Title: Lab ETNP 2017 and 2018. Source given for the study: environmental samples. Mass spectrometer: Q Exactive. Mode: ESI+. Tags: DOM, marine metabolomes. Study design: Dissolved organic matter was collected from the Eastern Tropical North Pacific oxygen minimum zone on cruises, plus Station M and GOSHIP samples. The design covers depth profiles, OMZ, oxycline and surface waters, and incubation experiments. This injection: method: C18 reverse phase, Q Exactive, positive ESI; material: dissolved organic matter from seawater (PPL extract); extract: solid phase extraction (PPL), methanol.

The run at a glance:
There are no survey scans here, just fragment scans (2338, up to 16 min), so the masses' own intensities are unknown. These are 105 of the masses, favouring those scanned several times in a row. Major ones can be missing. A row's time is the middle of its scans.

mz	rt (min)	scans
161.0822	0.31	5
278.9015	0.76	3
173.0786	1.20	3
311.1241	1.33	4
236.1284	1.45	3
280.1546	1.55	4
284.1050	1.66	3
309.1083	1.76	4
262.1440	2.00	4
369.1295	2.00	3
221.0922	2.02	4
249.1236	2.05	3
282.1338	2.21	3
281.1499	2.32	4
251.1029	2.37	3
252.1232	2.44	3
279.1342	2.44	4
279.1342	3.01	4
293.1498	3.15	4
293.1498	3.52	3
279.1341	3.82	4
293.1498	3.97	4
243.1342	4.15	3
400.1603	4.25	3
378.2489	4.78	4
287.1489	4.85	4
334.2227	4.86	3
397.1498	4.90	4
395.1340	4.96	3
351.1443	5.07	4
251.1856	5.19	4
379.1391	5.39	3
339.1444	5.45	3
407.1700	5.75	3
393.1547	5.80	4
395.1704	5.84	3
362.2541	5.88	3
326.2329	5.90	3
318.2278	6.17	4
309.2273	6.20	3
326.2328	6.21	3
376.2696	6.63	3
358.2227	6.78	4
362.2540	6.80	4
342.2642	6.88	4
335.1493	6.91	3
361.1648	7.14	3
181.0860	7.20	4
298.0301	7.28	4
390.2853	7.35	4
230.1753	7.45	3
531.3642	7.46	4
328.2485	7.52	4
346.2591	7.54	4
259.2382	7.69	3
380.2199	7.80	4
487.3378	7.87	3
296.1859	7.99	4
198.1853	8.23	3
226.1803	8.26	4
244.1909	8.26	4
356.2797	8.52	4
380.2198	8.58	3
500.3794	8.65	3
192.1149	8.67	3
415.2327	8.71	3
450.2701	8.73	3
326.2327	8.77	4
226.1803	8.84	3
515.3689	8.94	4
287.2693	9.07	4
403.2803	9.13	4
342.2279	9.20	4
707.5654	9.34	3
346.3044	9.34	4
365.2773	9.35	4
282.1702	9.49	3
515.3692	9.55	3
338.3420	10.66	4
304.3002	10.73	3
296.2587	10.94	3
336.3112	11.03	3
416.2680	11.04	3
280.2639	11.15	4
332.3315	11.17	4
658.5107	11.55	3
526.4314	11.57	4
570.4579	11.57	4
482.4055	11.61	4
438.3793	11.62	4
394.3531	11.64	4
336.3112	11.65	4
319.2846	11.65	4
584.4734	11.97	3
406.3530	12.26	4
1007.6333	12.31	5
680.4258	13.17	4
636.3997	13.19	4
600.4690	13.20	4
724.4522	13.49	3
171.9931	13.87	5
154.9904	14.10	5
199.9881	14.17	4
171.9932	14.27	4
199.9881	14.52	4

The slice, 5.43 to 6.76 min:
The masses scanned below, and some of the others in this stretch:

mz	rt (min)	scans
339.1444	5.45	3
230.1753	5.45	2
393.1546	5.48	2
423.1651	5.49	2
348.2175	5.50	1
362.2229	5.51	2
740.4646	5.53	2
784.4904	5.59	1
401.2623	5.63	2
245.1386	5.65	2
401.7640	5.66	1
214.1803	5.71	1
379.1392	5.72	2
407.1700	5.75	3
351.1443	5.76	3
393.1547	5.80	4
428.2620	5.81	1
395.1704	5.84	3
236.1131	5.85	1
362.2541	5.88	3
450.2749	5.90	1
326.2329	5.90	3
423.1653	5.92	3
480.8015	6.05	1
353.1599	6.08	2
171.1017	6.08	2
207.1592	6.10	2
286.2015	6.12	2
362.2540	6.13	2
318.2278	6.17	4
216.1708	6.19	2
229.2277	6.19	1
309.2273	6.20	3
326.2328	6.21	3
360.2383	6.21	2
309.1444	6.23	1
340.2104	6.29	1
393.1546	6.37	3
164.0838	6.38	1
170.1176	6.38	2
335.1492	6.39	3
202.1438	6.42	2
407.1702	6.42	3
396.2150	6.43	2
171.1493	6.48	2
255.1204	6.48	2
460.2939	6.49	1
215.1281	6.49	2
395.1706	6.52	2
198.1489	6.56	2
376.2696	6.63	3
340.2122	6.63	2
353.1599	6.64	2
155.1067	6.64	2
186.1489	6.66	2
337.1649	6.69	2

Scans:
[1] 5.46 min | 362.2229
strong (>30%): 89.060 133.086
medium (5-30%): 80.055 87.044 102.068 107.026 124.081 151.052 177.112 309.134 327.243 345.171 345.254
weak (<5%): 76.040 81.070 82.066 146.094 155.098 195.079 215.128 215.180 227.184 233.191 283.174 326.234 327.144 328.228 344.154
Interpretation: Low-mass fragments fit 133.086 C6H13O3+, 89.060 C4H9O2+, 87.044 C4H7O2+. Formula: undetermined. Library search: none.

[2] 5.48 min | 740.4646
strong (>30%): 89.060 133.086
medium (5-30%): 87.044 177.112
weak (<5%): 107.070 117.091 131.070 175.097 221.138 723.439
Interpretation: Likely HO-PEG16-OH, OCCOCCOCCOCCOCCOCCOCCOCCOCCOCCOCCOCCOCCOCCOCCOCCO (C32H66O17, [M+NH4]+). Likely class: Organooxygen compounds.
Assigned peaks: 177.112 C8H17O4+ (*CCOCCOCCOCCO); 133.086 C6H13O3+ (*CCOCCOCCO); 131.070 C6H11O3+; 89.060 C4H9O2+ (*CCOCCO); 87.044 C4H7O2+
Structure candidates for C32H66O17 [M+NH4]+, most likely first: 84% HO-PEG16-OH, OCCOCCOCCOCCOCCOCCOCCOCCOCCOCCOCCOCCOCCOCCOCCOCCO; 16% none of these

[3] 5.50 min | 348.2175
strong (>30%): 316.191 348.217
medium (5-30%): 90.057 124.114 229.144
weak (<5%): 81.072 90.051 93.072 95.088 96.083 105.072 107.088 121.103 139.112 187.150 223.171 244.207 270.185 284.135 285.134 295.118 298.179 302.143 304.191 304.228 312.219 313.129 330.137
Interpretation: C20H30NO4+; most likely C20H29NO4 as [M+H]+. No structure assigned.
Assigned peaks: 348.217 C20H30NO4+ precursor; 316.191 C19H26NO3+ loss of CH4O; 304.191 C18H26NO3+ loss of C2H4O; 229.144 C12H21O4+

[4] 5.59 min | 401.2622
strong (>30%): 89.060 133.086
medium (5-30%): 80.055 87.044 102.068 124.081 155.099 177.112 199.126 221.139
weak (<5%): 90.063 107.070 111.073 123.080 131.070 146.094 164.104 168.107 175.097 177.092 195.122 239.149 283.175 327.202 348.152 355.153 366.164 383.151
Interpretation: Low-mass fragments fit 133.086 C6H13O3+, 89.060 C4H9O2+, 87.044 C4H7O2+. Formula: undetermined. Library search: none.

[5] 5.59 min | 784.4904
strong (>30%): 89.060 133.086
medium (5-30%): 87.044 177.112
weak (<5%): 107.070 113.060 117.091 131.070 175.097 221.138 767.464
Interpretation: Likely HO-PEG17-OH, OCCOCCOCCOCCOCCOCCOCCOCCOCCOCCOCCOCCOCCOCCOCCOCCOCCO (C34H70O18, [M+NH4]+). Likely class: Organooxygen compounds.
Assigned peaks: 177.112 C8H17O4+ (*CCOCCOCCOCCO); 133.086 C6H13O3+ (*CCOCCOCCO); 131.070 C6H11O3+; 89.060 C4H9O2+ (*CCOCCO); 87.044 C4H7O2+
Structure candidates for C34H70O18 [M+NH4]+, most likely first: 87% HO-PEG17-OH, OCCOCCOCCOCCOCCOCCOCCOCCOCCOCCOCCOCCOCCOCCOCCOCCOCCO; 13% none of these

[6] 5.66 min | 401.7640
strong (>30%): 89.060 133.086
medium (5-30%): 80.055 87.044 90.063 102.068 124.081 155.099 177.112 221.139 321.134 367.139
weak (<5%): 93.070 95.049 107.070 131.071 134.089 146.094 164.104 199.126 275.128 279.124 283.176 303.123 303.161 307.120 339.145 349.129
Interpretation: Low-mass fragments fit 133.086 C6H13O3+, 89.060 C4H9O2+, 87.044 C4H7O2+. Formula: undetermined. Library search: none.

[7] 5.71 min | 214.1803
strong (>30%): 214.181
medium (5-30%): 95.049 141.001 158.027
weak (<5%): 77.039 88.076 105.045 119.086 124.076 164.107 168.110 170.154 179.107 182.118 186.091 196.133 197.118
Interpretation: Composition C12H24NO2+; not identified further. Another ion of the same compound would help confirm this.

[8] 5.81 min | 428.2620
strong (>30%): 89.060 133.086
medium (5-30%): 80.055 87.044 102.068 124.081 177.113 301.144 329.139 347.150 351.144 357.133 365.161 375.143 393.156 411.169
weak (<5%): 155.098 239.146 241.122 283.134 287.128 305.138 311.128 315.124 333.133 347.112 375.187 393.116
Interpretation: Low-mass fragments fit 133.086 C6H13O3+, 89.060 C4H9O2+, 87.044 C4H7O2+. Formula: undetermined. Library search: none.

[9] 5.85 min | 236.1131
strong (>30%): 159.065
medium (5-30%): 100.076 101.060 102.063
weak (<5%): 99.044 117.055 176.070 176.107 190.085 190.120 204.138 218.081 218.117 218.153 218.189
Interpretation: [M+NH4]+ of C9H14O6; a weak lead is triacetin, CC(=O)OCC(COC(C)=O)OC(C)=O or something close to it.
Assigned peaks: 159.065 C7H11O4+ loss of C2H7NO2; 101.060 C5H9O2+
Structure candidates for C9H14O6 [M+NH4]+, most likely first: 36% triacetin, CC(=O)OCC(COC(C)=O)OC(C)=O; 6% 1,1-diacetyloxypropan-2-yl acetate, CC(=O)OC(C)C(OC(C)=O)OC(C)=O; 58% none of these

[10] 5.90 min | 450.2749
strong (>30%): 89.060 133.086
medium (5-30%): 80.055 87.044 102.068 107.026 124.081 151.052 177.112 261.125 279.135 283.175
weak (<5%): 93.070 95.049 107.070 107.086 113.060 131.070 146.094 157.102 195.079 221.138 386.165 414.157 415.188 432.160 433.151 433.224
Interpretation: Low-mass fragments fit 133.086 C6H13O3+, 89.060 C4H9O2+, 87.044 C4H7O2+. Formula: undetermined. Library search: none.

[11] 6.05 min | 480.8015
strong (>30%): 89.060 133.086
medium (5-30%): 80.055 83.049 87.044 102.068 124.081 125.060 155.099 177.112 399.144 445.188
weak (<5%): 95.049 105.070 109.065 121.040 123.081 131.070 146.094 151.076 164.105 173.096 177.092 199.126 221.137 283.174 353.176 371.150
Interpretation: Low-mass fragments fit 133.086 C6H13O3+, 125.060 C7H9O2+, 89.060 C4H9O2+, 87.044 C4H7O2+, 83.049 C5H7O+. Formula: undetermined. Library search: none.

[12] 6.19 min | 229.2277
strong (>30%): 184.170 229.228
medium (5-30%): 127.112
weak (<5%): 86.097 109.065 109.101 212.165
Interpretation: Likely N-[3-(dimethylamino)propyl]octanamide, CCCCCCCC(=O)NCCCN(C)C (C13H28N2O, [M+H]+). Likely class: Fatty Acyls.
Assigned peaks: 229.228 C13H29N2O+ precursor; 184.170 C11H22NO+ loss of C2H7N; 127.112 C8H15O+ (*C(=O)CCCCCCC)
Structure candidates for C13H28N2O [M+H]+, most likely first: 78% N-[3-(dimethylamino)propyl]octanamide, CCCCCCCC(=O)NCCCN(C)C; 22% none of these

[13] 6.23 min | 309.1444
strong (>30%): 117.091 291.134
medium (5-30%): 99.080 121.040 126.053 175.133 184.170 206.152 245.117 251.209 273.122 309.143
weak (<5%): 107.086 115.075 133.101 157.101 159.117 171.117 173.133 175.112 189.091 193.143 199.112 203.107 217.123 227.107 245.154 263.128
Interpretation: C15H21N2O5+; most likely C15H20N2O5 as [M+H]+. No structure assigned. This scan alone may not settle the call.
Assigned peaks: 309.143 C15H21N2O5+ precursor; 291.134 C15H19N2O4+ loss of H2O; 217.123 C14H17O2+ loss of CH4N2O3; 121.040 C6H5N2O+; 117.091 C6H13O2+; 99.080 C6H11O+

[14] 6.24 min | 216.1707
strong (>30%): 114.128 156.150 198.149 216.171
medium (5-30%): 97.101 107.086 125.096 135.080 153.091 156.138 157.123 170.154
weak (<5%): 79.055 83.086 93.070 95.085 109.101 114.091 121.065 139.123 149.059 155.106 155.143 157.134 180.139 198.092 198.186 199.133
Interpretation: C10H22N3O2+; most likely C10H21N3O2 as [M+H]+. No structure assigned.
Assigned peaks: 216.171 C10H22N3O2+ precursor; 157.134 C8H17N2O+ loss of C2H5NO; 157.123 C9H17O2+ loss of CH5N3; 156.150 C8H18N3+ loss of C2H4O2; 156.138 C9H18NO+ loss of CH4N2O; 155.106 C9H15O2+ loss of CH7N3; 125.096 C8H13O+ loss of C2H9N3O; 114.128 C7H16N+; 107.086 C8H11+; 97.101 C7H13+; 95.085 C7H11+

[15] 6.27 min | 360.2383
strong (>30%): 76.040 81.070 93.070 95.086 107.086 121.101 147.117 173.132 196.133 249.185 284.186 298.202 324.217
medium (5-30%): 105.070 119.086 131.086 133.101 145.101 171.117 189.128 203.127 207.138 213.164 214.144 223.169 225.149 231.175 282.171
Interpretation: C18H34NO6+; most likely C18H33NO6 as [M+H]+. No structure assigned. This scan alone may not settle the call.
Assigned peaks: 324.217 C18H30NO4+ loss of 2 H2O; 298.202 C16H28NO4+ loss of C2H6O2; 284.186 C15H26NO4+ loss of C3H8O2; 282.171 C15H24NO4+; 249.185 C16H25O2+; 231.175 C16H23O+; 225.149 C13H21O3+; 223.169 C14H23O2+; 214.144 C11H20NO3+; 213.164 C16H21+; 203.127 C10H19O4+; 196.133 C11H18NO2+; 189.128 C13H17O+; 173.132 C13H17+; 171.117 C13H15+; 147.117 C11H15+; 145.101 C11H13+; 133.101 C10H13+; 131.086 C10H11+; 121.101 C9H13+; 119.086 C9H11+; 107.086 C8H11+; 105.070 C8H9+; 95.086 C7H11+; 93.070 C7H9+; 81.070 C6H9+; 76.040 C2H6NO2+

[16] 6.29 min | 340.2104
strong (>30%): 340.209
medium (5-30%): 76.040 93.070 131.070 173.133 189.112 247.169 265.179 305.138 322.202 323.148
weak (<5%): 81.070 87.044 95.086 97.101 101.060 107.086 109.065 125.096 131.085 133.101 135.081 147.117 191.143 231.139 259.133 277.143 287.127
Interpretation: C16H31NNaO5+; most likely C16H31NO5 as [M+Na]+. No structure assigned. Another ion of the same compound would help confirm this.
Assigned peaks: 340.209 C16H31NNaO5+ precursor; 247.169 C16H23O2+; 231.139 C15H19O2+; 191.143 C13H19O+; 189.112 C9H17O4+; 173.133 C13H17+; 147.117 C11H15+; 135.081 C9H11O+; 133.101 C10H13+; 131.085 C10H11+; 131.070 C6H11O3+; 125.096 C8H13O+; 109.065 C7H9O+; 107.086 C8H11+; 101.060 C5H9O2+; 97.101 C7H13+; 95.086 C7H11+; 93.070 C7H9+; 87.044 C4H7O2+; 81.070 C6H9+; 76.040 C2H6NO2+

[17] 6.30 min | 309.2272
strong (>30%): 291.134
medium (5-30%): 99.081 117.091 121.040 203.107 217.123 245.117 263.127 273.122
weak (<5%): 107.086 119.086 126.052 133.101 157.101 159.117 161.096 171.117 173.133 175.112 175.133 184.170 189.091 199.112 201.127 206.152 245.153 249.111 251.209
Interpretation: Composition C15H33O6+; not identified further. This scan alone may not settle the call. Much of the strong signal is not assigned to this ion.

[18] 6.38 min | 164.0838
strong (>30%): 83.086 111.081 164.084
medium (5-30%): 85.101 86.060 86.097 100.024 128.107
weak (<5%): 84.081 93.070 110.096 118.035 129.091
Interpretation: Tentative composition C7H15ClNO+.
Assigned peaks: 164.084 C7H15ClNO+ precursor; 128.107 C7H14NO+ loss of HCl; 110.096 C7H12N+; 86.097 C5H12N+ loss of C2H3ClO; 86.060 C4H8NO+ loss of C3H7Cl; 85.101 C6H13+ loss of CH2ClNO; 83.086 C6H11+ loss of CH4ClNO
Structure candidates for C7H14ClNO [M+H]+, most likely first: 12% 7-chloroheptanamide, NC(=O)CCCCCCCl; 88% none of these

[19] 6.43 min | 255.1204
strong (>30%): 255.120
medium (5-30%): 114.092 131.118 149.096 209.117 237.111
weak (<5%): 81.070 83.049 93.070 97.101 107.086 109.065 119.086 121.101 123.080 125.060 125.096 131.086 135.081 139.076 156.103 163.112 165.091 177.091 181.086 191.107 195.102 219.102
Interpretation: Tentative composition C11H20NaO5+. This spectrum alone may not be enough to confirm it.

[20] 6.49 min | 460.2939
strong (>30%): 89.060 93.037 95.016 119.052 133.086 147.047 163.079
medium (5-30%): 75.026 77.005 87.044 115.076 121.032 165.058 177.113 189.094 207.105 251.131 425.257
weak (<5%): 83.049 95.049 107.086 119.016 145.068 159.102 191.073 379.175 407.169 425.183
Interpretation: Low-mass fragments fit 133.086 C6H13O3+, 115.076 C6H11O2+, 89.060 C4H9O2+, 87.044 C4H7O2+. Formula: undetermined. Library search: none.

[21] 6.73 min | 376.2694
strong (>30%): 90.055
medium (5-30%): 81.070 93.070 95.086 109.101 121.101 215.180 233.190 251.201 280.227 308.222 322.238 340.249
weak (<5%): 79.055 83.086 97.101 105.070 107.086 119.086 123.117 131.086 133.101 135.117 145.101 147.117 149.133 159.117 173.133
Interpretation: C19H38NO6+; most likely C19H37NO6 as [M+H]+. No structure assigned. Likely class: Carboxylic acids and derivatives.
Assigned peaks: 340.249 C19H34NO4+ loss of 2 H2O; 322.238 C19H32NO3+ loss of 3 H2O; 308.222 C18H30NO3+; 280.227 C17H30NO2+; 251.201 C16H27O2+; 233.190 C16H25O+; 215.180 C16H23+; 149.133 C11H17+; 135.117 C10H15+; 123.117 C9H15+; 121.101 C9H13+; 109.101 C8H13+; 107.086 C8H11+; 95.086 C7H11+; 93.070 C7H9+; 90.055 C3H8NO2+; 81.070 C6H9+

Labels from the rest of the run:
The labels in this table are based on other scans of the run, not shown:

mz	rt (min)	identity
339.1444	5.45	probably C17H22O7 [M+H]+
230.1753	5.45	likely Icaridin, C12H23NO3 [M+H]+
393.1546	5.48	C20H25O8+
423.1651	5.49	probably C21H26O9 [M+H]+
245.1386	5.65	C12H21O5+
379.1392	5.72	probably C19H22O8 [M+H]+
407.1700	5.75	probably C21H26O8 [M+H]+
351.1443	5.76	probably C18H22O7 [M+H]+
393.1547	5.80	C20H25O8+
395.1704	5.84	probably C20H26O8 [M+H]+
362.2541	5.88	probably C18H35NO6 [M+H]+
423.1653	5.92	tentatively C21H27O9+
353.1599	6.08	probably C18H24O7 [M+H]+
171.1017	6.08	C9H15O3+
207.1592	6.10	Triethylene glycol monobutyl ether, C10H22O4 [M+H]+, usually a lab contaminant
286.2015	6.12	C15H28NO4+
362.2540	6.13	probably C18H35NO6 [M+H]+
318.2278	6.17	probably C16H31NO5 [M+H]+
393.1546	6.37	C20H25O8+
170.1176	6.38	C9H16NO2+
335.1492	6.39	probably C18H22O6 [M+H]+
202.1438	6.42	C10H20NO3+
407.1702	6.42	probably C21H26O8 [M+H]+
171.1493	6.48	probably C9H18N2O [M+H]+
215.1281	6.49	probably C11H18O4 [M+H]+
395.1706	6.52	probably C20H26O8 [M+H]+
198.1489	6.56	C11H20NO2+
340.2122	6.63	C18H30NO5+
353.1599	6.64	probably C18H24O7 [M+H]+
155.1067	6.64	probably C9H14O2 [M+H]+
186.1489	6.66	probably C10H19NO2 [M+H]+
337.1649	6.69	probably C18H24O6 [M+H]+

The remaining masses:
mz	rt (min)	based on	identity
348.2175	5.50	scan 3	probably C20H29NO4 [M+H]+
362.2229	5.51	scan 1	unassigned
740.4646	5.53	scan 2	likely HO-PEG16-OH, C32H66O17 [M+NH4]+, usually a lab contaminant
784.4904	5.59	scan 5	likely HO-PEG17-OH, C34H70O18 [M+NH4]+, usually a lab contaminant
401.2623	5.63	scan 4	unassigned
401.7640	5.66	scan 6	unassigned
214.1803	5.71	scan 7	probably C12H24NO2+
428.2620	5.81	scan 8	unassigned
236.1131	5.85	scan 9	tentatively triacetin or an isomer, C9H14O6 [M+NH4]+
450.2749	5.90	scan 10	unassigned
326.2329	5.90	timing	probably [M+H-2H2O]+ of the molecule that gives 362.2541 (C18H35NO6)
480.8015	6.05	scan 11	unassigned
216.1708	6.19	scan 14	probably C10H21N3O2 [M+H]+
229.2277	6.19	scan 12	likely N-[3-(dimethylamino)propyl]octanamide, C13H28N2O [M+H]+, usually a lab contaminant
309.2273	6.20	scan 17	probably C15H33O6+ (the spectrum may be mixed)
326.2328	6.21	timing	probably [M+H-2H2O]+ of the molecule that gives 362.2540 (C18H35NO6)
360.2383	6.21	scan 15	probably C18H33NO6 [M+H]+
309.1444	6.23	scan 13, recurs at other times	probably C15H20N2O5 [M+H]+ (perhaps background, or a peak's tail)
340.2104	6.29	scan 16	probably C16H31NO5 [M+Na]+
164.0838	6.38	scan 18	tentatively C7H15ClNO+
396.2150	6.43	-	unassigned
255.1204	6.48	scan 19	tentatively C11H20NaO5+
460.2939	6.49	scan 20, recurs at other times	unassigned (perhaps background, or a peak's tail)
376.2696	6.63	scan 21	probably C19H37NO6 [M+H]+

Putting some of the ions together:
- At 5.88 min, 2 masses probably come from one molecule, C18H35NO6: 362.2541 [M+H]+ and 326.2329 [M+H-2H2O]+.
- At 6.13 min, 2 masses probably come from one molecule, C18H35NO6: 362.2540 [M+H]+ and 326.2328 [M+H-2H2O]+.